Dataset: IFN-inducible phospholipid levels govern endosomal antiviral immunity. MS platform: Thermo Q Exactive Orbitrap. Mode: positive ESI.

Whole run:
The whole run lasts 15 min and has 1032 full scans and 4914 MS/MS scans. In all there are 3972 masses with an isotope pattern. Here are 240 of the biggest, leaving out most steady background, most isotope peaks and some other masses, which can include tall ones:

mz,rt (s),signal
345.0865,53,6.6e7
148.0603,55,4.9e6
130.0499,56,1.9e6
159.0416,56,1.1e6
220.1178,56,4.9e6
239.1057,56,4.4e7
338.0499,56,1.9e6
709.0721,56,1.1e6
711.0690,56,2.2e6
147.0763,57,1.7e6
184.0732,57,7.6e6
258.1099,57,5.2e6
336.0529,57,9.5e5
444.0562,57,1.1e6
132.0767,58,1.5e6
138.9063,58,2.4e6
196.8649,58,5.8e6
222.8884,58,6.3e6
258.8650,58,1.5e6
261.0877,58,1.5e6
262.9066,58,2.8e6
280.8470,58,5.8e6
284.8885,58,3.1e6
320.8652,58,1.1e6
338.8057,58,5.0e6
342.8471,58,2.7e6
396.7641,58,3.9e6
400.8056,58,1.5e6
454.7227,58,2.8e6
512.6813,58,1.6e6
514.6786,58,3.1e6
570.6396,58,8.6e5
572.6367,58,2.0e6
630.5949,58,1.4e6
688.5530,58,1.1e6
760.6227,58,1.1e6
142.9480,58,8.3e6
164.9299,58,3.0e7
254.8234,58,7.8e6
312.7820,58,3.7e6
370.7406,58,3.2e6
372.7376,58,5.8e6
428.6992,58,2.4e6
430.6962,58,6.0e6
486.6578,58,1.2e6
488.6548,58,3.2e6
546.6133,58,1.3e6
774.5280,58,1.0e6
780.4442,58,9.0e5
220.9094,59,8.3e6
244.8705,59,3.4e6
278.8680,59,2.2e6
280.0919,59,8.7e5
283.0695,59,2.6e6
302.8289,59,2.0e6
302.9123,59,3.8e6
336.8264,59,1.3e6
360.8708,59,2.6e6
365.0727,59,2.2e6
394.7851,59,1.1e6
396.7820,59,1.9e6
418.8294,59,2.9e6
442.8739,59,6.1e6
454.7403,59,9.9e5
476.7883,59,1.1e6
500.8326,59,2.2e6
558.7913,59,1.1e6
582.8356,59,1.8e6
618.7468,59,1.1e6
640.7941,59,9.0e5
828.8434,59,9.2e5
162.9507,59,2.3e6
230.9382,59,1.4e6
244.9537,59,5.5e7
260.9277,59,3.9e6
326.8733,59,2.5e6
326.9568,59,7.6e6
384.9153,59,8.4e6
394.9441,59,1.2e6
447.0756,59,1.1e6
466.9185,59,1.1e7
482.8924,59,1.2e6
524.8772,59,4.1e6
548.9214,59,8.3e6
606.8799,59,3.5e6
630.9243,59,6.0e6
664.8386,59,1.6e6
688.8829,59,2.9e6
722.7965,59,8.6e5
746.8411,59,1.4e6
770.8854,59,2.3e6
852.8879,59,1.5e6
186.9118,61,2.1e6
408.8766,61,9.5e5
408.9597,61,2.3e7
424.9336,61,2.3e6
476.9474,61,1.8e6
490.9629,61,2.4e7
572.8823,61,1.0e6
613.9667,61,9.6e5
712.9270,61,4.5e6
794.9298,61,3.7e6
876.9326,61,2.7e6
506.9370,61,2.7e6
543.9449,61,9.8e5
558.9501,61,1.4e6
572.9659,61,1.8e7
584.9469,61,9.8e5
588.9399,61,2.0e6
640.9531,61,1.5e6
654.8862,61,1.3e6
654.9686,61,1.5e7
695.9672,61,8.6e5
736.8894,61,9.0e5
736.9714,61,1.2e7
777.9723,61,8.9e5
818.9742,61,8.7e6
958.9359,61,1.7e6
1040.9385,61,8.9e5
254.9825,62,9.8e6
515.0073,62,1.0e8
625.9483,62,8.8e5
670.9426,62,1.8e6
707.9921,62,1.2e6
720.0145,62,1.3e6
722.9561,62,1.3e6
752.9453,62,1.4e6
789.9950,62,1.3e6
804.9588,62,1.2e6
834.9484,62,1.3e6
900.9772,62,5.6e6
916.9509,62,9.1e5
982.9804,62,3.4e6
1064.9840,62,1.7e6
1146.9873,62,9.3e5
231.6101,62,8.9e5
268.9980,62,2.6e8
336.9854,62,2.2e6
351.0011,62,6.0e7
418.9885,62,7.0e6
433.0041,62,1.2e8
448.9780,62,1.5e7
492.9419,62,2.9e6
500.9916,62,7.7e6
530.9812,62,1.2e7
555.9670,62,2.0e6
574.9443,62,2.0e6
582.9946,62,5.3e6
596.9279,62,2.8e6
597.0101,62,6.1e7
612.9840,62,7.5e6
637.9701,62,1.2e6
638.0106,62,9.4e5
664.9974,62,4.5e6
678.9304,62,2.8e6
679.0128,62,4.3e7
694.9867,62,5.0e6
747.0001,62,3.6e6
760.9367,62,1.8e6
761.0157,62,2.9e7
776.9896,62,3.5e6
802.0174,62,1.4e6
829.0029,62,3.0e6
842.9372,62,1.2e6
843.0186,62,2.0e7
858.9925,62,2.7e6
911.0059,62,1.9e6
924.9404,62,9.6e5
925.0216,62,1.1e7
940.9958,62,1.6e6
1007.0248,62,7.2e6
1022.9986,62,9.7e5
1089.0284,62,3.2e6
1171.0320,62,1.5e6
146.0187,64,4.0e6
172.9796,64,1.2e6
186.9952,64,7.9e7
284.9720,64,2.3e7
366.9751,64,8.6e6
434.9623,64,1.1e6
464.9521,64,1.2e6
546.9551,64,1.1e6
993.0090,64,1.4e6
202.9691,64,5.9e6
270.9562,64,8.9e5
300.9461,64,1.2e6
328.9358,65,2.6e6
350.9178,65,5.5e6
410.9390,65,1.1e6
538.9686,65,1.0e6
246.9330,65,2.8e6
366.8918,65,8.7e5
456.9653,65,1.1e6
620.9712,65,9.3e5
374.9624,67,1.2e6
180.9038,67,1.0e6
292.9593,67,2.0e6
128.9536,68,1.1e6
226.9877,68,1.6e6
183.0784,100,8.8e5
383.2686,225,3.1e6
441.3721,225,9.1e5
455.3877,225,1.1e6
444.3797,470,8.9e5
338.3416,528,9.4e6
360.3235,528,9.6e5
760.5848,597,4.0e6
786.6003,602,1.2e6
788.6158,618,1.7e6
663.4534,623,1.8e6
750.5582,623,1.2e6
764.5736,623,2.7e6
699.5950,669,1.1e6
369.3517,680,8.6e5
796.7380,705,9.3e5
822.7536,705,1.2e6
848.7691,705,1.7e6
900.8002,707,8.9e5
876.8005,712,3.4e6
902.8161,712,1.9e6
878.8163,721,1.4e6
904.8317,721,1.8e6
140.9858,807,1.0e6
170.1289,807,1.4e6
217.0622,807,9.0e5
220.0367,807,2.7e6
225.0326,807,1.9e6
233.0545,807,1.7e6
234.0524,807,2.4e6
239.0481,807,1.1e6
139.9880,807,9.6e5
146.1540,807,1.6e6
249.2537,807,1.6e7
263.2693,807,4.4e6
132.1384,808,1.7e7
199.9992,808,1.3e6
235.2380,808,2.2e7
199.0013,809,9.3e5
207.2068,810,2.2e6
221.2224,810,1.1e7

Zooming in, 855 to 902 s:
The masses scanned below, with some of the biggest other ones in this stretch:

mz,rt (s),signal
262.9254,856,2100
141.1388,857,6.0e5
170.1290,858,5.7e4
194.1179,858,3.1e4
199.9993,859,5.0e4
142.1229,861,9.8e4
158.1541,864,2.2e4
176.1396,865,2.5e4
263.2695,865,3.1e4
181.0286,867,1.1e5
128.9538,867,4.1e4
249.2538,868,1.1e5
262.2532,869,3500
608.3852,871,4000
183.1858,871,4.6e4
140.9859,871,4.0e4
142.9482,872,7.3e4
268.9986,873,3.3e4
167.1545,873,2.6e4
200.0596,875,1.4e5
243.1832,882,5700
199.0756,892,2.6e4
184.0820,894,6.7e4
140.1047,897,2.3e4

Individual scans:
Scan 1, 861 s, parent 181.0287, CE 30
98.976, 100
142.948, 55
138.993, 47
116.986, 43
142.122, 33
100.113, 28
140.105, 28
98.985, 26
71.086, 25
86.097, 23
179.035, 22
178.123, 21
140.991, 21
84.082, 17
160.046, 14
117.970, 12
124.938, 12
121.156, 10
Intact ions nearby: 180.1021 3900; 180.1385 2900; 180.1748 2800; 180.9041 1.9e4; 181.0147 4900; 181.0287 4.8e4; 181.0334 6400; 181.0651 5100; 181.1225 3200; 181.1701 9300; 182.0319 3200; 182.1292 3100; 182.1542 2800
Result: Not annotated. The spectrum may be mixed.

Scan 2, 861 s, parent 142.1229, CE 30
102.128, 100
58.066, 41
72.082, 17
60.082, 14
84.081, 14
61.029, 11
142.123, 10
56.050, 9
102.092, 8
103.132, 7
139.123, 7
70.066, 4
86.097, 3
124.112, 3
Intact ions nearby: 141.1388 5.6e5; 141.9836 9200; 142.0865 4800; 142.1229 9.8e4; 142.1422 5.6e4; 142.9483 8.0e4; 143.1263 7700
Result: C8H16NO+; most likely C8H15NO as [M+H]+. No structure assigned. (p = 0.79).
Peaks: m/z 56.050 C3H6N+ loss of C5H10O | m/z 58.066 C3H8N+ loss of C5H8O | m/z 60.082 C3H10N+ loss of C5H6O | m/z 70.066 C4H8N+ loss of C4H8O | m/z 72.082 C4H10N+ loss of C4H6O | m/z 84.081 C5H10N+ loss of C3H6O | m/z 102.092 C5H12NO+ loss of C3H4 | m/z 142.123 C8H16NO+ (precursor)

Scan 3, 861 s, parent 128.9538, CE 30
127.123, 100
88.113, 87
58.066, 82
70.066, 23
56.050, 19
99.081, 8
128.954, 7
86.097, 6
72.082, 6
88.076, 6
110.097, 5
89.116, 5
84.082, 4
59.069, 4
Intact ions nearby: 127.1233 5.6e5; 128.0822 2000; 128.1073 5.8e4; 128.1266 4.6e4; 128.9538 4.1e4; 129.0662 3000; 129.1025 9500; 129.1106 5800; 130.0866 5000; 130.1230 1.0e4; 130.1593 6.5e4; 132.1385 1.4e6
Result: Unknown.

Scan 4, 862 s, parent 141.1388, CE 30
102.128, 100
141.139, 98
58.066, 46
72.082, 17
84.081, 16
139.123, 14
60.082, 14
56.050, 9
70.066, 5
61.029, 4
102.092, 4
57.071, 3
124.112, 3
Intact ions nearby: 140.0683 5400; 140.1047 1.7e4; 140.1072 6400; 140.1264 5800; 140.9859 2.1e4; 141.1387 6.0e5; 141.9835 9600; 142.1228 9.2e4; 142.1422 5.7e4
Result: C8H17N2+; most likely C8H16N2 as [M+H]+. No structure assigned. (p = 0.71).
Peaks: m/z 56.050 C3H6N+ loss of C5H11N | m/z 58.066 C3H8N+ loss of C5H9N | m/z 60.082 C3H10N+ loss of C5H7N | m/z 70.066 C4H8N+ loss of C4H9N | m/z 72.082 C4H10N+ loss of C4H7N | m/z 84.081 C5H10N+ loss of C3H7N | m/z 102.128 C6H16N+ loss of C2HN | m/z 141.139 C8H17N2+ (precursor)

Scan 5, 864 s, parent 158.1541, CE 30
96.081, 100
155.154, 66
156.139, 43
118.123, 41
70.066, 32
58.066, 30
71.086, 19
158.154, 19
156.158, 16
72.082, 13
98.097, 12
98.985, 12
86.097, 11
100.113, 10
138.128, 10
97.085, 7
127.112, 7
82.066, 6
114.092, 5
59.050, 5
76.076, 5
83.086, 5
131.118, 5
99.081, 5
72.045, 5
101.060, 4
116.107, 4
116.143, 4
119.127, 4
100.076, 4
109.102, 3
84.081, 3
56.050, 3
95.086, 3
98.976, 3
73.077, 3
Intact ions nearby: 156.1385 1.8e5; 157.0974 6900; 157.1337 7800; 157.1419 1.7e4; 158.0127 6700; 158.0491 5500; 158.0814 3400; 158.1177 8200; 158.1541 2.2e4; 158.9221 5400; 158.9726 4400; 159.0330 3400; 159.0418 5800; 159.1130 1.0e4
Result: C9H20NO+; most likely C9H19NO as [M+H]+. No structure assigned. (p = 0.73) The spectrum may be mixed.
Peaks: m/z 58.066 C3H8N+ | m/z 59.050 C3H7O+ loss of C6H13N | m/z 70.066 C4H8N+ loss of C5H12O | m/z 71.086 C5H11+ loss of C4H9NO | m/z 72.045 C3H6NO+ loss of C6H14 | m/z 72.082 C4H10N+ loss of C5H10O | m/z 76.076 C3H10NO+ loss of C6H10 | m/z 82.066 C5H8N+ | m/z 83.086 C6H11+ loss of C3H9NO | m/z 86.097 C5H12N+ loss of C4H8O | m/z 96.081 C6H10N+ | m/z 98.097 C6H12N+ loss of C3H8O | m/z 99.081 C6H11O+ loss of C3H9N | m/z 100.113 C6H14N+ loss of C3H6O | m/z 114.092 C6H12NO+ loss of C3H8 | m/z 116.107 C6H14NO+ loss of C3H6 | m/z 116.143 C7H18N+ loss of C2H2O | m/z 118.123 C6H16NO+ loss of C3H4 | m/z 127.112 C8H15O+ loss of CH5N | m/z 158.154 C9H20NO+ (precursor)

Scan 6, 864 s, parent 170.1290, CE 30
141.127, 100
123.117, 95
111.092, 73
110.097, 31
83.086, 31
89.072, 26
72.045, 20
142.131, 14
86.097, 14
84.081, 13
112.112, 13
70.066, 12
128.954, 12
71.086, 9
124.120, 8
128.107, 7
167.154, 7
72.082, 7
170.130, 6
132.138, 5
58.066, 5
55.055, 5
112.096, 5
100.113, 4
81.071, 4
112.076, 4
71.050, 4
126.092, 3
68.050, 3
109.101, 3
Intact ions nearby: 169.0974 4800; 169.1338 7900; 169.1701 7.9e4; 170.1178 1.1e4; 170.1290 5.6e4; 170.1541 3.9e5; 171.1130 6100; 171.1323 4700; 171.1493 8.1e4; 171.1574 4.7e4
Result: Ion formula probably C8H16N3O+. (p = 0.59) The spectrum may be mixed.
Peaks: m/z 55.055 C4H7+ | m/z 58.066 C3H8N+ | m/z 70.066 C4H8N+ | m/z 71.086 C5H11+ loss of C3H5N3O | m/z 72.045 C3H6NO+ loss of C5H10N2 | m/z 72.082 C4H10N+ loss of C4H6N2O | m/z 81.071 C6H9+ loss of C2H7N3O | m/z 83.086 C6H11+ loss of C2H5N3O | m/z 84.081 C5H10N+ loss of C3H6N2O | m/z 86.097 C5H12N+ loss of C3H4N2O | m/z 89.072 C3H9N2O+ loss of C5H7N | m/z 100.113 C6H14N+ loss of C2H2N2O | m/z 110.097 C7H12N+ loss of CH4N2O | m/z 111.092 C6H11N2+ loss of C2H5NO | m/z 112.112 C7H14N+ loss of CH2N2O | m/z 128.107 C7H14NO+ loss of CH2N2 | m/z 170.130 C8H16N3O+ (precursor)

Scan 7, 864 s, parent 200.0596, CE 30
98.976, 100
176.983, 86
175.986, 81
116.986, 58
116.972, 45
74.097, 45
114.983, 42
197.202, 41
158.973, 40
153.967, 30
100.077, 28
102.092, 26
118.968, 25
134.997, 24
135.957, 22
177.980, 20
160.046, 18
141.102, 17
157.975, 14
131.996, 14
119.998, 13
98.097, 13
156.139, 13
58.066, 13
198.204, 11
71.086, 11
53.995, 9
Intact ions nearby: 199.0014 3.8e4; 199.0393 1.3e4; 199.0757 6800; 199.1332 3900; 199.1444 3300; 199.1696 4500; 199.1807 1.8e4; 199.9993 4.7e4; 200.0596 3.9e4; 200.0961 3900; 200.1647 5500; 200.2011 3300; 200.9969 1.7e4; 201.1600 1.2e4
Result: Fragments with one fitting formula: 102.092 C5H12NO+, 71.086 C5H11+. The spectrum may be mixed.

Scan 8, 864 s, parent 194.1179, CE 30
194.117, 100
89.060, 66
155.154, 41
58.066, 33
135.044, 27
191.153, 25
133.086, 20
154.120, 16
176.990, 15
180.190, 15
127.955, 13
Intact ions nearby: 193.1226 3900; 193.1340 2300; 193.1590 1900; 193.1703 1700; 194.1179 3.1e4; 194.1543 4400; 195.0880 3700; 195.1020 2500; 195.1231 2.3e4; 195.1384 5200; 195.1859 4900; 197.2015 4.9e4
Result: Precursor loses C3H9N to 135.044. Fragments with one fitting formula: 89.060 C4H9O2+.

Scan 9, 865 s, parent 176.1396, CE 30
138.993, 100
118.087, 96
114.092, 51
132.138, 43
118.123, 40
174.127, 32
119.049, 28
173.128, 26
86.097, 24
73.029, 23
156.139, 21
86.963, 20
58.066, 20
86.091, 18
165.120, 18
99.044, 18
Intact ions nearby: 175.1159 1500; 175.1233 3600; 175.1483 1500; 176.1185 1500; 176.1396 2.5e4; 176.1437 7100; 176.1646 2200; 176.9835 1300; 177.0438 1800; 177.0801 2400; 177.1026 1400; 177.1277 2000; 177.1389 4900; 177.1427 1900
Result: Fragments with one fitting formula: 132.138 C7H18NO+, 118.123 C6H16NO+, 118.087 C5H12NO2+, 114.092 C6H12NO+, 86.097 C5H12N+, 73.029 C3H5O2+.

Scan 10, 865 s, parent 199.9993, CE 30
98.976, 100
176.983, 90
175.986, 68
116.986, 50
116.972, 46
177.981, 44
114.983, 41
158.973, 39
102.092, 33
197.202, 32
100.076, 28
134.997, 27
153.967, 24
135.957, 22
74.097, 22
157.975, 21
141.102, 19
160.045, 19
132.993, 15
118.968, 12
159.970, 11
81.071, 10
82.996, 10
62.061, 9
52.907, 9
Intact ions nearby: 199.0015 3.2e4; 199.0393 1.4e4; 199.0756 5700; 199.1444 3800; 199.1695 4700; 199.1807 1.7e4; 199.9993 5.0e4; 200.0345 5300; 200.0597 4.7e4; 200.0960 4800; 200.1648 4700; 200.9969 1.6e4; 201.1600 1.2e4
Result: Reads as inorganic or metal-containing ion. (p = 0.80) The spectrum may be mixed.

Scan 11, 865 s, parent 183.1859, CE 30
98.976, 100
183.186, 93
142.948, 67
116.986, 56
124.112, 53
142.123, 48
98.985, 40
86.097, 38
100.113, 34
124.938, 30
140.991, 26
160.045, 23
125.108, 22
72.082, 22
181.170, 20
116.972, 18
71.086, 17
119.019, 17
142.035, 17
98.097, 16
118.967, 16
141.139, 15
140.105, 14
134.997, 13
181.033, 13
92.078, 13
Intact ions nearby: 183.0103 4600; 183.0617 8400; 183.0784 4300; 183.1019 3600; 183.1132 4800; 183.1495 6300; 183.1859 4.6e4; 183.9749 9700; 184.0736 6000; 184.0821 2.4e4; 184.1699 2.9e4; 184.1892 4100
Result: Ion formula probably C11H23N2+. A better scan would help confirm this. Some main peaks are unassigned, so the spectrum may be mixed. The spectrum may be mixed.

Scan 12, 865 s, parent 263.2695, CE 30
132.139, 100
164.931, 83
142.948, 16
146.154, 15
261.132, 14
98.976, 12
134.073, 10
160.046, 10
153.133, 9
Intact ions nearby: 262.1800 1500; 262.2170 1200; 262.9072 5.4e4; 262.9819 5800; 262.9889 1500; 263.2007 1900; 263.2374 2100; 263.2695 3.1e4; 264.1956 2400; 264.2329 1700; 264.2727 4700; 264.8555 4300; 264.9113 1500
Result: Ion formula probably C14H35N2O2+. This ion alone may not settle the call. Some main peaks are unassigned, so the spectrum may be mixed. The spectrum may be mixed.

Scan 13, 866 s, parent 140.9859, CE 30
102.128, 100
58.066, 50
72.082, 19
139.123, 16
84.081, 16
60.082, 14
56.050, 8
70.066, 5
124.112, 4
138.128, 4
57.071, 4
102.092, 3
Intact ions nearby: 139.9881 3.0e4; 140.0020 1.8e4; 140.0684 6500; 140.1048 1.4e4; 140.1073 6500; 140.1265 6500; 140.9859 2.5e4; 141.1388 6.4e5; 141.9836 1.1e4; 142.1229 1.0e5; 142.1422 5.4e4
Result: Unknown. The spectrum may be mixed.

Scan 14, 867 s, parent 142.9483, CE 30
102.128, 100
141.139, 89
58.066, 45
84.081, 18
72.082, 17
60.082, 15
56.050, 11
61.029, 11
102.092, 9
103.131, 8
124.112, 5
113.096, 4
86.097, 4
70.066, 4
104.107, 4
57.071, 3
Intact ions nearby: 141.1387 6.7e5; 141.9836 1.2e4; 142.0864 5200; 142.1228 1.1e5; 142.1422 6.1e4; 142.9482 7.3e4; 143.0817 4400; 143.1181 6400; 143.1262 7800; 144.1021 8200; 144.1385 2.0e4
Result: No annotation.

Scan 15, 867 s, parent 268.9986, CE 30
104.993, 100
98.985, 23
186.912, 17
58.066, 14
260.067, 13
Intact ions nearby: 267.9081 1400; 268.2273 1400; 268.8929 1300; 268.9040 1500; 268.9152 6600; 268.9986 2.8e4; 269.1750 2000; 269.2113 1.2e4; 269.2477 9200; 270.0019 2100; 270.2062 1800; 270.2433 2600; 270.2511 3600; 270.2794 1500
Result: Reads as salt cluster ion (C6H9O6Na4+). A better scan would help confirm this. (p = 0.95) The spectrum may be mixed.

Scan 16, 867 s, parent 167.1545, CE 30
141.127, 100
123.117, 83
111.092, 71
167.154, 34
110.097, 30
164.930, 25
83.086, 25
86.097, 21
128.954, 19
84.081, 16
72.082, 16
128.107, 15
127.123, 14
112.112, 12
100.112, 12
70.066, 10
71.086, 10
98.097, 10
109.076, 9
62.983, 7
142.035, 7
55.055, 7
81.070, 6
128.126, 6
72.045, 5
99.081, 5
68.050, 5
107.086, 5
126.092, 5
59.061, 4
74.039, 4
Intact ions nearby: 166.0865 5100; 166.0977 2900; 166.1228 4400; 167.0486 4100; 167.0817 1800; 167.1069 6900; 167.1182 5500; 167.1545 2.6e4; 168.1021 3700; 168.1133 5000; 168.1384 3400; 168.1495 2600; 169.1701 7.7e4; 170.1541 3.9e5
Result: The ion is C10H19N2+. A better scan would help confirm this. (p = 0.91).
Peaks: m/z 55.055 C4H7+ | m/z 59.061 C2H7N2+ | m/z 68.050 C4H6N+ loss of C6H13N | m/z 70.066 C4H8N+ loss of C6H11N | m/z 71.086 C5H11+ loss of C5H8N2 | m/z 72.082 C4H10N+ loss of C6H9N | m/z 81.070 C6H9+ loss of C4H10N2 | m/z 83.086 C6H11+ loss of C4H8N2 | m/z 84.081 C5H10N+ loss of C5H9N | m/z 86.097 C5H12N+ loss of C5H7N | m/z 98.097 C6H12N+ loss of C4H7N | m/z 100.112 C6H14N+ loss of C4H5N | m/z 107.086 C8H11+ loss of C2H8N2 | m/z 109.076 C6H9N2+ loss of C4H10 | m/z 110.097 C7H12N+ loss of C3H7N | m/z 111.092 C6H11N2+ loss of C4H8 | m/z 112.112 C7H14N+ loss of C3H5N | m/z 123.117 C9H15+ loss of CH4N2 | m/z 127.123 C7H15N2+ loss of C3H4 | m/z 167.154 C10H19N2+ (precursor)

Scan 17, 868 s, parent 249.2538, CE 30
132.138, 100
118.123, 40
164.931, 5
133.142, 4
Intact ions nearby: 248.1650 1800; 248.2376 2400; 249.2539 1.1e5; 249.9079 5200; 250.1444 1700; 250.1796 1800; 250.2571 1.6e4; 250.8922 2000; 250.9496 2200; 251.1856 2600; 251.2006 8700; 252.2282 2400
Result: Fragments with one fitting formula: 132.138 C7H18NO+, 118.123 C6H16NO+.

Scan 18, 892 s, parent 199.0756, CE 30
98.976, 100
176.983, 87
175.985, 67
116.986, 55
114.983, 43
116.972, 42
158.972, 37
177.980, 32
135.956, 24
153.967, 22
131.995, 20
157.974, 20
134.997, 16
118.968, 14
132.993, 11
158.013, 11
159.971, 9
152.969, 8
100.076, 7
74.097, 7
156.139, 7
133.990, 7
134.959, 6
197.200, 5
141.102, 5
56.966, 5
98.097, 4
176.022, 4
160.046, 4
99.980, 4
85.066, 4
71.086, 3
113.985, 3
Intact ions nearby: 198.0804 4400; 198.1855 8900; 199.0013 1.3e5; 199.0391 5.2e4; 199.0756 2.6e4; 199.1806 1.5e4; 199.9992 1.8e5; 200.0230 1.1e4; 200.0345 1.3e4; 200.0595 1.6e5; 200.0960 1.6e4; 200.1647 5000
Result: Fragments with one fitting formula: 74.097 C4H12N+. The spectrum may be mixed.

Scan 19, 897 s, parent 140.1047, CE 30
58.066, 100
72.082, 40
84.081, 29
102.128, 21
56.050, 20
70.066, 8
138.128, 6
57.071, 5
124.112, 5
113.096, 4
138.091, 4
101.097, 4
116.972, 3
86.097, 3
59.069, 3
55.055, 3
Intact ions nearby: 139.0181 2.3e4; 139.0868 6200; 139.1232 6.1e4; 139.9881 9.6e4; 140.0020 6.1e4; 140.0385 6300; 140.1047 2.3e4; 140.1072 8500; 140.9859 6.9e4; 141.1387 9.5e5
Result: Ion formula probably C6H15NNaO+. (p = 0.79) The spectrum may be mixed.
Peaks: m/z 56.050 C3H6N+ | m/z 57.071 C4H9+ loss of C2H6NNaO | m/z 58.066 C3H8N+ loss of C3H7NaO | m/z 70.066 C4H8N+ | m/z 72.082 C4H10N+ loss of C2H5NaO | m/z 84.081 C5H10N+
Candidates for C6H15NO [M+Na]+, with the chance of each: N,N-Diethylethanolamine, CCN(CC)CCO: 10% | other: 90%

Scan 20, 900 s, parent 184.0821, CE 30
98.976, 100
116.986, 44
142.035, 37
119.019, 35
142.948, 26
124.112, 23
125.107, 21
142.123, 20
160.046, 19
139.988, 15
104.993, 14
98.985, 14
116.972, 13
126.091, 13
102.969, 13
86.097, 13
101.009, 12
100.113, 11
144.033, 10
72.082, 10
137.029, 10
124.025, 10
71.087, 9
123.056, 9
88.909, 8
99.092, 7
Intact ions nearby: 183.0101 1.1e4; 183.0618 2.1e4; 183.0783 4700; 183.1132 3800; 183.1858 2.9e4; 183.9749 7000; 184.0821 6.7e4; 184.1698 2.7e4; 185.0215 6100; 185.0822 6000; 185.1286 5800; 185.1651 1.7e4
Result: Precursor loses C3H6 to 142.035.

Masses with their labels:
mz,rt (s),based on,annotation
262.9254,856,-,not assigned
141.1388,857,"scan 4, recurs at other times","probably C8H16N2 [M+H]+ (perhaps background, or a peak's tail)"
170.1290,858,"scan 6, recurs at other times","tentatively C8H16N3O+ (the spectrum may be mixed) (perhaps background, or a peak's tail)"
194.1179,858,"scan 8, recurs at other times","not assigned (perhaps background, or a peak's tail)"
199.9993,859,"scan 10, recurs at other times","probably an inorganic or metal-containing ion (perhaps background, or a peak's tail)"
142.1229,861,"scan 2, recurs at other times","probably C8H15NO [M+H]+ (perhaps background, or a peak's tail)"
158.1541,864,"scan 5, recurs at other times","probably C9H19NO [M+H]+ (the spectrum may be mixed) (perhaps background, or a peak's tail)"
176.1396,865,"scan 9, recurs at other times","not assigned (perhaps background, or a peak's tail)"
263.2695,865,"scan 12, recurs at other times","tentatively C14H35N2O2+ (the spectrum may be mixed) (perhaps background, or a peak's tail)"
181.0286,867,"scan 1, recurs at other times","not assigned (perhaps background, or a peak's tail)"
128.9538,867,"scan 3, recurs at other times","not assigned (perhaps background, or a peak's tail)"
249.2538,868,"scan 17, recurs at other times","not assigned (perhaps background, or a peak's tail)"
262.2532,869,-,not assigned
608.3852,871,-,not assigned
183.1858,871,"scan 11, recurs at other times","tentatively C11H23N2+ (the spectrum may be mixed) (perhaps background, or a peak's tail)"
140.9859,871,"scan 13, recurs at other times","not assigned (perhaps background, or a peak's tail)"
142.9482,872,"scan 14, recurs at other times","not assigned (perhaps background, or a peak's tail)"
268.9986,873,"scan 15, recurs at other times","probably a salt cluster ion (perhaps background, or a peak's tail)"
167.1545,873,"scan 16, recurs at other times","probably C10H19N2+ (perhaps background, or a peak's tail)"
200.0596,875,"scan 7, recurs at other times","not assigned (perhaps background, or a peak's tail)"
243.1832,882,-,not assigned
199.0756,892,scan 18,not assigned
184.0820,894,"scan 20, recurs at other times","not assigned (perhaps background, or a peak's tail)"
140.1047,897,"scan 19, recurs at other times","tentatively C6H15NNaO+ (the spectrum may be mixed) (perhaps background, or a peak's tail)"